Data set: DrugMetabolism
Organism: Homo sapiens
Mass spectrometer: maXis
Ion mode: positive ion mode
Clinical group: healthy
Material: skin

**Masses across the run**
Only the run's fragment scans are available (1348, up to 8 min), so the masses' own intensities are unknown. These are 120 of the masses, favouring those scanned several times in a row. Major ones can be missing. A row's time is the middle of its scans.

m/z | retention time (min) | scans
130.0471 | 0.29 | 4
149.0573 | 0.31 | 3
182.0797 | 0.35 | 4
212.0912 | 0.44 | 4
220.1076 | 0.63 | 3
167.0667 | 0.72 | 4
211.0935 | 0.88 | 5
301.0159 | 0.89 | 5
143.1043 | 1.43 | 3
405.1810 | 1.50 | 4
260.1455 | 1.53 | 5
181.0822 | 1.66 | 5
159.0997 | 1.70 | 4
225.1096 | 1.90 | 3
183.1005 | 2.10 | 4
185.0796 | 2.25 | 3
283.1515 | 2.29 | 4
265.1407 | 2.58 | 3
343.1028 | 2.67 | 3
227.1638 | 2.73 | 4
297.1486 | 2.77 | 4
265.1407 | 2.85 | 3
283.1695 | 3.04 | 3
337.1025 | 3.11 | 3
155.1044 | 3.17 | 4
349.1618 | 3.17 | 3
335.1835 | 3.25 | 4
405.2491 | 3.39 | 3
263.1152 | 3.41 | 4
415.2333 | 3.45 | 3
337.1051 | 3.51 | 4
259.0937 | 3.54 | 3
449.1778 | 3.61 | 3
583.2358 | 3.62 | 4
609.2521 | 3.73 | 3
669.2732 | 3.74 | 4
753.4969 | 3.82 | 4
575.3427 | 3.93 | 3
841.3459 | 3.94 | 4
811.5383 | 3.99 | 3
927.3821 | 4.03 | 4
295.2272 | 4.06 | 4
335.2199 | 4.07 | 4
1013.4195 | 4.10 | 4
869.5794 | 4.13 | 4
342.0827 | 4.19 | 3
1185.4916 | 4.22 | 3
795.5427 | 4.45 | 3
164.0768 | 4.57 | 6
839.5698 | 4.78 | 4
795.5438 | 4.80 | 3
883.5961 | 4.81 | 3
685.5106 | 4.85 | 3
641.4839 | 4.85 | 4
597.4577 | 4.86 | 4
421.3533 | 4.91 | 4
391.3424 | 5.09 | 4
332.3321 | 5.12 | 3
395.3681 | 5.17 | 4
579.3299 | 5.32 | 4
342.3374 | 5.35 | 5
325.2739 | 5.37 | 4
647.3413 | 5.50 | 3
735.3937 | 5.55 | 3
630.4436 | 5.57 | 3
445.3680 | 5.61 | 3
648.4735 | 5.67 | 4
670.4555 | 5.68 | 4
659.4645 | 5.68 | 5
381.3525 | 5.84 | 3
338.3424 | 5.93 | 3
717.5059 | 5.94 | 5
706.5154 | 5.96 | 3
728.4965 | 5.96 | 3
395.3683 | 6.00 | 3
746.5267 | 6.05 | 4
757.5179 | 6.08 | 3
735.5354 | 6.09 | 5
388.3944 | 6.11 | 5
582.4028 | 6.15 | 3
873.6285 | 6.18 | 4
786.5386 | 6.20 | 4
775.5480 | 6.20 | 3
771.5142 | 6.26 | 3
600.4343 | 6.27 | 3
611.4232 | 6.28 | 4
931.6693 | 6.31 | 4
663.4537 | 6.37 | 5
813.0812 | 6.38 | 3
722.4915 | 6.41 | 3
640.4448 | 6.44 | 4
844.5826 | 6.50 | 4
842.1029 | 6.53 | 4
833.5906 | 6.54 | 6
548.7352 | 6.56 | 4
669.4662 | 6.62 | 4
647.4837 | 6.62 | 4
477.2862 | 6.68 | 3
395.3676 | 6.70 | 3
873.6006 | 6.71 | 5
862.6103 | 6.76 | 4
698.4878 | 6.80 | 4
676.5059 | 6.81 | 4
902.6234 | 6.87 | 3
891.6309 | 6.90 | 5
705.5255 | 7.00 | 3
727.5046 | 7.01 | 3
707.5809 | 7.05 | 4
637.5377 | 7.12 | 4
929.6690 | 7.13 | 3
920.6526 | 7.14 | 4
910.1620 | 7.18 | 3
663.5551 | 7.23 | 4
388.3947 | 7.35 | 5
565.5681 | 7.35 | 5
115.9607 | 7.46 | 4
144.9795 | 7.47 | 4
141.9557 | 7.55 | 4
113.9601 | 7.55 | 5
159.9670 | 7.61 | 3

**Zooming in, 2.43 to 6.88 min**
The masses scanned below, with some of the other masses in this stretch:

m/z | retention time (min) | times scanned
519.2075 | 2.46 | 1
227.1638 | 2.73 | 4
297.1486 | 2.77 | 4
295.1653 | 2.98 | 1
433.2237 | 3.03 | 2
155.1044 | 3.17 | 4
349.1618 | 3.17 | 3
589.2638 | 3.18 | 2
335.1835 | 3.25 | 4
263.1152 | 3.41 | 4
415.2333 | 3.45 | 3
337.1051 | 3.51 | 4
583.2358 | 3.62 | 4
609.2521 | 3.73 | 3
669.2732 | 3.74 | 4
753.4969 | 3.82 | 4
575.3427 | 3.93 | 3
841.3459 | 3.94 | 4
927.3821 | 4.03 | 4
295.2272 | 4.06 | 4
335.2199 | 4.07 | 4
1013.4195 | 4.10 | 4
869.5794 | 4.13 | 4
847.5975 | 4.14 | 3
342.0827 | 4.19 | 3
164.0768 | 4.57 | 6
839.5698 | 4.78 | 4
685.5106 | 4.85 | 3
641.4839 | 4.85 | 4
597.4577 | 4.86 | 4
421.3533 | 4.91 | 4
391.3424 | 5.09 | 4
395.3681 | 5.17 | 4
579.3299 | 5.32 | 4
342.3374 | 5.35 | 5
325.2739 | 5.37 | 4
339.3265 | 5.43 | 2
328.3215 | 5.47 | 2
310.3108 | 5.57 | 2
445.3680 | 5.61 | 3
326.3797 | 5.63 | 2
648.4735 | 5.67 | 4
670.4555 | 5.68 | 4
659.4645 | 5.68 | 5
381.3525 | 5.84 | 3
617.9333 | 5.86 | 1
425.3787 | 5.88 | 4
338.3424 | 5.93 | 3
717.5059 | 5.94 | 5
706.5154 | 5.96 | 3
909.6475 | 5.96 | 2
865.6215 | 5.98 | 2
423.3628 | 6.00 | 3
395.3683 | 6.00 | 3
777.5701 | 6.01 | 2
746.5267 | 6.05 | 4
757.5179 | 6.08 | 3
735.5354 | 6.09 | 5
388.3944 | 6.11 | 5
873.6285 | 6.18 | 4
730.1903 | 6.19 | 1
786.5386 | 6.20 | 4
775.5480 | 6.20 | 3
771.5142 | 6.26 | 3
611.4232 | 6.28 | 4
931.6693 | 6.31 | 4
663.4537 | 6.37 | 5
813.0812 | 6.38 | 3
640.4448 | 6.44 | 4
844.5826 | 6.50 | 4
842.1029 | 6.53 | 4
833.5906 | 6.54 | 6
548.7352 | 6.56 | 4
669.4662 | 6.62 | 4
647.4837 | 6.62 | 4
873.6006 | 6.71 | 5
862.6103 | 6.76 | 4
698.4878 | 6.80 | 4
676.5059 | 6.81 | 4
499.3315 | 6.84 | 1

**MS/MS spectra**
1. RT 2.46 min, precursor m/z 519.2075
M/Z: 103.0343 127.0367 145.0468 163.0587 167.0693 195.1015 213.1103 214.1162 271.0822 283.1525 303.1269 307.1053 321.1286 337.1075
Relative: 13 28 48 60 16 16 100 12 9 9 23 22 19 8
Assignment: C23H35O13+; most likely C23H34O13 as [M+H]+. No structure assigned. Class: Saccharolipids.
Annotated peaks:
- 127.0367 = C6H7O3+
- 163.0587 = C6H11O5+
- 167.0693 = C9H11O3+
- 195.1015 = C11H15O3+
- 213.1103 = C11H17O4+
- 271.0822 = C12H15O7+
- 283.1525 = C15H23O5+
- 303.1269 = C10H23O10+
- 321.1286 = C17H21O6+
Chance of each structure for C23H34O13 [M+H]+:
- COc1cc(CCCO)cc(OC)c1OC1OC(COC(=O)CC(C)(O)CC(=O)O)C(O)C(O)C1O (in silico): 0.16
- not listed: 0.84

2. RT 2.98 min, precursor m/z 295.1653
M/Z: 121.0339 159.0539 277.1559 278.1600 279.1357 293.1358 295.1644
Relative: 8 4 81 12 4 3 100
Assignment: Ion C15H23N2O4+; neutral C15H22N2O4, RDBE 6; structure open.
Annotated peaks:
- 159.0539 = C9H7N2O+
- 277.1559 = C15H21N2O3+
- 279.1357 = C14H19N2O4+
- 295.1644 = C15H23N2O4+ precursor

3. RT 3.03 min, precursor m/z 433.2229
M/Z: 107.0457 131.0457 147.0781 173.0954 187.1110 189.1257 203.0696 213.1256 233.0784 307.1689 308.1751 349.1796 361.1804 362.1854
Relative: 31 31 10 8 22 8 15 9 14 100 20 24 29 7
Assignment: C24H33O7+; most likely C24H32O7 as [M+H]+. No structure assigned.
Annotated peaks:
- 147.0781 = C10H11O+
- 173.0954 = C12H13O+
- 187.1110 = C13H15O+
- 189.1257 = C13H17O+
- 203.0696 = C12H11O3+
- 213.1256 = C15H17O+
- 233.0784 = C13H13O4+
- 307.1689 = C21H23O2+
- 349.1796 = C23H25O3+
- 361.1804 = C24H25O3+

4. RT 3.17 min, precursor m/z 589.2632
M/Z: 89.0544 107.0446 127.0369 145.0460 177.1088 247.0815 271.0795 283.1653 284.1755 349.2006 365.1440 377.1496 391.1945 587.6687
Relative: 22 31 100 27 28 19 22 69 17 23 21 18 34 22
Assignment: The ion is C31H41O11+. Another ion of the same compound would help confirm this.
Annotated peaks:
- 127.0369 = C6H7O3+
- 247.0815 = C10H15O7+
- 271.0795 = C12H15O7+
- 283.1653 = C19H23O2+
- 349.2006 = C20H29O5+
- 365.1440 = C15H25O10+
- 391.1945 = C18H31O9+

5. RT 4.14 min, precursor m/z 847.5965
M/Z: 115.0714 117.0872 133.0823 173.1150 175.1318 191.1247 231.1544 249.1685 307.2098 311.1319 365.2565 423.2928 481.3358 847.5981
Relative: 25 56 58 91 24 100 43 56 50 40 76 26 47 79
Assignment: Ion formula probably C48H84N2O8P+. Another ion of the same compound would help confirm this.

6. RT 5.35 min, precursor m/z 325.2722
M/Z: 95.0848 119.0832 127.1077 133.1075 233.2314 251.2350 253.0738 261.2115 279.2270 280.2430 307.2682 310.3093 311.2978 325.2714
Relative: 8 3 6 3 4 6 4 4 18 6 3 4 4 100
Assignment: The ion is C20H37O3+. This scan alone may not settle the call.

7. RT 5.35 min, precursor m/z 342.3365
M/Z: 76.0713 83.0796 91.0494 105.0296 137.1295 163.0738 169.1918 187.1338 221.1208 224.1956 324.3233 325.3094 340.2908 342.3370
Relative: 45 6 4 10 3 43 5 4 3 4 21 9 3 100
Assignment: C21H44NO2+; most likely C21H43NO2 as [M+H]+. No structure assigned.

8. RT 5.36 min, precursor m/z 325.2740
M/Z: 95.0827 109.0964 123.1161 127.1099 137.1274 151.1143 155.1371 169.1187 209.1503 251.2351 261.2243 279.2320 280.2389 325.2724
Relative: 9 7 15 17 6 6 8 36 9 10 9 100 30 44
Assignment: A weak lead: FA 18:2;O ethyl ester, C20H36O3, [M+H]+.
Annotated peaks:
- 123.1161 = C9H15+
- 127.1099 = C8H15O+
- 251.2351 = C17H31O+
- 279.2320 = C18H31O2+
- 325.2724 = C20H37O3+ precursor

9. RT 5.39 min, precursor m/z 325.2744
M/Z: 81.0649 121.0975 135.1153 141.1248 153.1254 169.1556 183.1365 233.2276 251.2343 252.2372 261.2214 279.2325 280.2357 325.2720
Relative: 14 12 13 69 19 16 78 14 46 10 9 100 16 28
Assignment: A weak lead: FA 18:2;O ethyl ester, C20H36O3, [M+H]+.
Annotated peaks:
- 135.1153 = C10H15+
- 153.1254 = C10H17O+
- 183.1365 = C11H19O2+
- 233.2276 = C17H29+
- 251.2343 = C17H31O+
- 261.2214 = C18H29O+
- 279.2325 = C18H31O2+
- 325.2720 = C20H37O3+ precursor

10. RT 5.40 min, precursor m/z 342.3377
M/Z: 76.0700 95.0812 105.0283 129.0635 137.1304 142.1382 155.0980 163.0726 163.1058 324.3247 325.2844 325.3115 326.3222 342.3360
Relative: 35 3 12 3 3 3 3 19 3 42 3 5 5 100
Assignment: C21H44NO2+; most likely C21H43NO2 as [M+H]+. No structure assigned.

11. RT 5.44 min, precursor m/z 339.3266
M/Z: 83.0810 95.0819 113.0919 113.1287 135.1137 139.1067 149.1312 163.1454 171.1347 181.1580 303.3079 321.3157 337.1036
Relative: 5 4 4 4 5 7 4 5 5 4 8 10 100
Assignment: Ion formula probably C22H43O2+. Much of the strong signal is not assigned to this ion.

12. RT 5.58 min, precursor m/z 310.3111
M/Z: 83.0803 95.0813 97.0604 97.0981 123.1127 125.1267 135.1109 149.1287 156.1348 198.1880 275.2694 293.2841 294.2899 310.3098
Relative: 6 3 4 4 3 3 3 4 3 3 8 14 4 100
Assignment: Likely the lipid FA 20:1 amide (C20H39NO, [M+H]+).

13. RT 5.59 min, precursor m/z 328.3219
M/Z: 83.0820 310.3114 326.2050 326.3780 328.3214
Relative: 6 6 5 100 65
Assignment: Ion formula probably C20H42NO2+. Much of the strong signal is not assigned to this ion.

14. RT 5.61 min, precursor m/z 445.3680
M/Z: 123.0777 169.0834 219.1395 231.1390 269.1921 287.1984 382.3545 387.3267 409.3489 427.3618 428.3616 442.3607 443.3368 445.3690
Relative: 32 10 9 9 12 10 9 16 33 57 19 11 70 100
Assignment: Ion formula probably C29H49O3+.

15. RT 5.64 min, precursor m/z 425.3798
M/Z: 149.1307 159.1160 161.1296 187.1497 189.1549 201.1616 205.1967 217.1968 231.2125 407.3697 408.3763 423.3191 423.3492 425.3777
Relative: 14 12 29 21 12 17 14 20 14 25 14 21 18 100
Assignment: The ion is C30H49O+. This scan alone may not settle the call.

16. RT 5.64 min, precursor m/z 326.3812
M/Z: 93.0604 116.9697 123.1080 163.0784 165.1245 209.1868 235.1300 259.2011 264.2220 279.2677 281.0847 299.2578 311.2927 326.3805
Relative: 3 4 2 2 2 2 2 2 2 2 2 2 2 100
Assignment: Ion formula probably C22H48N+. This scan alone may not settle the call.

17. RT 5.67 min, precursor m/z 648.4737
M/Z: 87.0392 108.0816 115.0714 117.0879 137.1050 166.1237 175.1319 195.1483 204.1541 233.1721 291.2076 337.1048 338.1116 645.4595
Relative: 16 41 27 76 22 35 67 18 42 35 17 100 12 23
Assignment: Small ions: 166.1237 C10H16NO+, 108.0816 C7H10N+. No confident formula. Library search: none.

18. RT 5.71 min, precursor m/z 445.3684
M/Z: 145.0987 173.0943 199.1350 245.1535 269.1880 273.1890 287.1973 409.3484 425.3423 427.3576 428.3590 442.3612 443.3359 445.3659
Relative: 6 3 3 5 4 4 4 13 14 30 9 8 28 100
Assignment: Ion formula probably C29H49O3+.

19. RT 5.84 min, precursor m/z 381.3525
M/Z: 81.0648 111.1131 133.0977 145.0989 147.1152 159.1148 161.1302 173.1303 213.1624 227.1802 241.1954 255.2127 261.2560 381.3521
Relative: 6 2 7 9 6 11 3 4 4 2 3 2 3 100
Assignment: Ion formula probably C28H45+. This scan alone may not settle the call.
Annotated peaks:
- 145.0989 = C11H13+
- 147.1152 = C11H15+
- 159.1148 = C12H15+
- 161.1302 = C12H17+
- 173.1303 = C13H17+
- 213.1624 = C16H21+
- 227.1802 = C17H23+
- 241.1954 = C18H25+
- 261.2560 = C19H33+
- 381.3521 = C28H45+ precursor

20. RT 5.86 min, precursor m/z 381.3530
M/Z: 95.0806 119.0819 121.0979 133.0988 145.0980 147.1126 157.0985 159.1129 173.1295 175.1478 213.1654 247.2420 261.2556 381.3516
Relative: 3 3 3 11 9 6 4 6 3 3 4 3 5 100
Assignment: Ion formula probably C28H45+. This scan alone may not settle the call.

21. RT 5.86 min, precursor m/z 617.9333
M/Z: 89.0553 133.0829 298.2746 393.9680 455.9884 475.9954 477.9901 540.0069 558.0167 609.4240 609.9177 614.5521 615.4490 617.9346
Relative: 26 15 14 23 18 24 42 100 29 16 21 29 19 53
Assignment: No confident formula. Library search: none.

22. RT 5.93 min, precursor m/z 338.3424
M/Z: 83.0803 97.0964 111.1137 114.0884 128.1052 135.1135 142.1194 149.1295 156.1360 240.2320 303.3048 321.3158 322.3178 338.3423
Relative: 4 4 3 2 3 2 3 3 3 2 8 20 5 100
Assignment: A weak lead: FA 22:1 amide, C22H43NO, [M+H]+. This scan alone may not settle the call.
Annotated peaks:
- 128.1052 = C7H14NO+
- 156.1360 = C9H18NO+
- 240.2320 = C15H30NO+
- 303.3048 = C22H39+
- 321.3158 = C22H41O+
- 338.3423 = C22H44NO+ precursor

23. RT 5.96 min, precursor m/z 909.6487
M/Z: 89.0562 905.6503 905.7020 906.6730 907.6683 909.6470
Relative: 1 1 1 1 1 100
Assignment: Ion formula probably C46H94NaO15+. Another ion of the same compound would help confirm this.

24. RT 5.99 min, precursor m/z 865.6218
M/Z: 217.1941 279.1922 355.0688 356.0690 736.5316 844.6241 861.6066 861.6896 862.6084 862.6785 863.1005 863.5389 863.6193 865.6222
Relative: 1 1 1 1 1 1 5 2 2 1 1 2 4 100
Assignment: Ion formula probably C44H90NaO14+. Another ion of the same compound would help confirm this.

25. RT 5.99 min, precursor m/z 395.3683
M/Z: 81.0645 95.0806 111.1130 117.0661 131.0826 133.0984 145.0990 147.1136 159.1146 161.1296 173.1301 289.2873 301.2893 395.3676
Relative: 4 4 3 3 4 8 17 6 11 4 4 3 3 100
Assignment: The ion is C29H47+. This scan alone may not settle the call.
Annotated peaks:
- 145.0990 = C11H13+
- 159.1146 = C12H15+
- 173.1301 = C13H17+
- 289.2873 = C21H37+
- 301.2893 = C22H37+
- 395.3676 = C29H47+ precursor

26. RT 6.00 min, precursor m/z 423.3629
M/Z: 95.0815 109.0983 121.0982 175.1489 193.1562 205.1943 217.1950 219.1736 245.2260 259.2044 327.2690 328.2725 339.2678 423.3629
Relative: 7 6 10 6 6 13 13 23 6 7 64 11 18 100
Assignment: C30H47O+; most likely C30H46O as [M+H]+. No structure assigned.
Annotated peaks:
- 175.1489 = C13H19+
- 193.1562 = C13H21O+
- 205.1943 = C15H25+
- 217.1950 = C16H25+
- 219.1736 = C15H23O+
- 245.2260 = C18H29+
- 259.2044 = C18H27O+
- 327.2690 = C23H35O+
- 339.2678 = C24H35O+
- 423.3629 = C30H47O+ precursor

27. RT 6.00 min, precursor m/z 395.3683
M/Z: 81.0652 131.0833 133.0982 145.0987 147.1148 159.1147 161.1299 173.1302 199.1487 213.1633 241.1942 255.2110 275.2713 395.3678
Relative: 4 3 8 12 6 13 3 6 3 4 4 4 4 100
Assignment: Ion formula probably C29H47+. Class: Steroids and steroid derivatives.
Annotated peaks:
- 131.0833 = C10H11+
- 147.1148 = C11H15+
- 159.1147 = C12H15+
- 173.1302 = C13H17+
- 199.1487 = C15H19+
- 213.1633 = C16H21+
- 241.1942 = C18H25+
- 255.2110 = C19H27+
- 275.2713 = C20H35+
- 395.3678 = C29H47+ precursor
Chance of each structure:
- Ikshusterol, CCC(CCC(C)C1CCC2C3C(O)C=C4CC(O)CCC4(C)C3CCC12C)C(C)C as [M+H-2H2O]+: 0.19
- Stigmast-4-ene-3,6-diol, CCC(CCC(C)C1CCC2C3CC(O)C4=CC(O)CCC4(C)C3CCC12C)C(C)C as [M+H-2H2O]+: 0.04
- CCC(CCC(C)C1CCC2C3C=CC4=CC=CCC4(C)C3CCC12C)C(C)C as [M+H]+: 0.04
- not listed: 0.73

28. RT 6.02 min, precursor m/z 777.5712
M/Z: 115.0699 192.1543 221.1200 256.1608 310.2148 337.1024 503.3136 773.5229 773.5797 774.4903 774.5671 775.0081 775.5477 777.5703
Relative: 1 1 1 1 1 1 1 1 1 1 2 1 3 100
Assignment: The ion is C40H82NaO12+. Another ion of the same compound would help confirm this.

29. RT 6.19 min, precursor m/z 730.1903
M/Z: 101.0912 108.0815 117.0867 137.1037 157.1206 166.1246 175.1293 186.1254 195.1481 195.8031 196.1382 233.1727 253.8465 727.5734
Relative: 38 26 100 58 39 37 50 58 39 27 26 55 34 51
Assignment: Small ions: 108.0815 C7H10N+. No confident formula. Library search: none.

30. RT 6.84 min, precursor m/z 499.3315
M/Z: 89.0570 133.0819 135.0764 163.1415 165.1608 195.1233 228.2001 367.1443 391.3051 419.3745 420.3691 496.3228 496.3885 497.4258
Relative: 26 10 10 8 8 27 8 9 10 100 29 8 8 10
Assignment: Neutral losses: SO3 to 419.3745. No confident formula. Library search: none.

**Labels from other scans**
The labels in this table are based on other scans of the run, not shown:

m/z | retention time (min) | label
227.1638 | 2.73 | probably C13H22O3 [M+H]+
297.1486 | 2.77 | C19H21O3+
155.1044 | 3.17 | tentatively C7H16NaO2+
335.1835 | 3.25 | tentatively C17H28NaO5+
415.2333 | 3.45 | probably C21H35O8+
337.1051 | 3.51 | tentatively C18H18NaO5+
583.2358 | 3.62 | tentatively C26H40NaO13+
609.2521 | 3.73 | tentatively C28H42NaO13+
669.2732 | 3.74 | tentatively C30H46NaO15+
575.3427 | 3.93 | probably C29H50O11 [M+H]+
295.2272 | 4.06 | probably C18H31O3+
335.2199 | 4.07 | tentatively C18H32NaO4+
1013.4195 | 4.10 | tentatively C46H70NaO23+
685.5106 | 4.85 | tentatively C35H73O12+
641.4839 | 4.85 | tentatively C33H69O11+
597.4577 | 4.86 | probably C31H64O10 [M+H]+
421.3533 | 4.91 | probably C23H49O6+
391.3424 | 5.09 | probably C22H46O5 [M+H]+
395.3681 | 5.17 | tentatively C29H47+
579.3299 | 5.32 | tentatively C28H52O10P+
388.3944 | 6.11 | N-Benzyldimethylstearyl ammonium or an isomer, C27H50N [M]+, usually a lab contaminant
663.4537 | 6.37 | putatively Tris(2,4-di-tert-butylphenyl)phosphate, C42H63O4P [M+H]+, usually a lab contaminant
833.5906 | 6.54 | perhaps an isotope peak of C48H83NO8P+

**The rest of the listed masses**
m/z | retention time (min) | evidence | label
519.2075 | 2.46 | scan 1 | probably C23H34O13 [M+H]+
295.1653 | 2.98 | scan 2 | C15H23N2O4+
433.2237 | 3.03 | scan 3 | probably C24H32O7 [M+H]+
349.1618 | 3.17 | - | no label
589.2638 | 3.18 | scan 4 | probably C31H41O11+
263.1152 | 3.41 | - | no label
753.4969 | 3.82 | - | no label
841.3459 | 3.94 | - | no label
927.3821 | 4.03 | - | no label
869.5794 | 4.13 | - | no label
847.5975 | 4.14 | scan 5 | tentatively C48H84N2O8P+
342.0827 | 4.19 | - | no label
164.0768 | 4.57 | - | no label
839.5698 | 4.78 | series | probably a PEG-type polymer or detergent, in a series with steps of C2H4O
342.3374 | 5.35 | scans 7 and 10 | probably C21H43NO2 [M+H]+
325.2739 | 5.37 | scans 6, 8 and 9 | tentatively FA 18:2;O ethyl ester, C20H36O3 [M+H]+
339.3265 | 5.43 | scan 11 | tentatively C22H43O2+ (the spectrum may be mixed)
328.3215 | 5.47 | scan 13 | tentatively C20H42NO2+ (the spectrum may be mixed)
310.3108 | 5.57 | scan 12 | likely FA 20:1 amide, C20H39NO [M+H]+
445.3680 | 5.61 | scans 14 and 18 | tentatively C29H49O3+
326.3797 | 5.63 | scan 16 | tentatively C22H48N+
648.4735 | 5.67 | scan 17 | no label
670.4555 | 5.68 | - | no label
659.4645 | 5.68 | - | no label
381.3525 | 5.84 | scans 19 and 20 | tentatively C28H45+
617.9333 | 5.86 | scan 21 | no label
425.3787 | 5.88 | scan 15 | probably C30H49O+
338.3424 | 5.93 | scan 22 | tentatively FA 22:1 amide, C22H43NO [M+H]+, usually a lab contaminant
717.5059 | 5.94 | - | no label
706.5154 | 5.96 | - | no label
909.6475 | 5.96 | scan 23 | tentatively C46H94NaO15+
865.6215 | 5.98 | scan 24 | tentatively C44H90NaO14+
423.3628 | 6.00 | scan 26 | probably C30H46O [M+H]+
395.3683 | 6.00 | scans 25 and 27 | probably C29H47+
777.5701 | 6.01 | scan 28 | probably C40H82NaO12+
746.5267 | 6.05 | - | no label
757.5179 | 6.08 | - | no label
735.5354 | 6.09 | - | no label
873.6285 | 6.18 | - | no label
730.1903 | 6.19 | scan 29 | no label
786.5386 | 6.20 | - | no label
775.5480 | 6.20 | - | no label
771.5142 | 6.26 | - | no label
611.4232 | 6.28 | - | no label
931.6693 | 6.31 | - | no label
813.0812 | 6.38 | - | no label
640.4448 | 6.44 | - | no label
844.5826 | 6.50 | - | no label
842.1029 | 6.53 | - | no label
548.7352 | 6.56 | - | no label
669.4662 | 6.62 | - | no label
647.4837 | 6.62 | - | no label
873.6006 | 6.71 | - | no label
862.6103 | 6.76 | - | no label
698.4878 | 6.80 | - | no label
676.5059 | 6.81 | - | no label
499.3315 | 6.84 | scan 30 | no label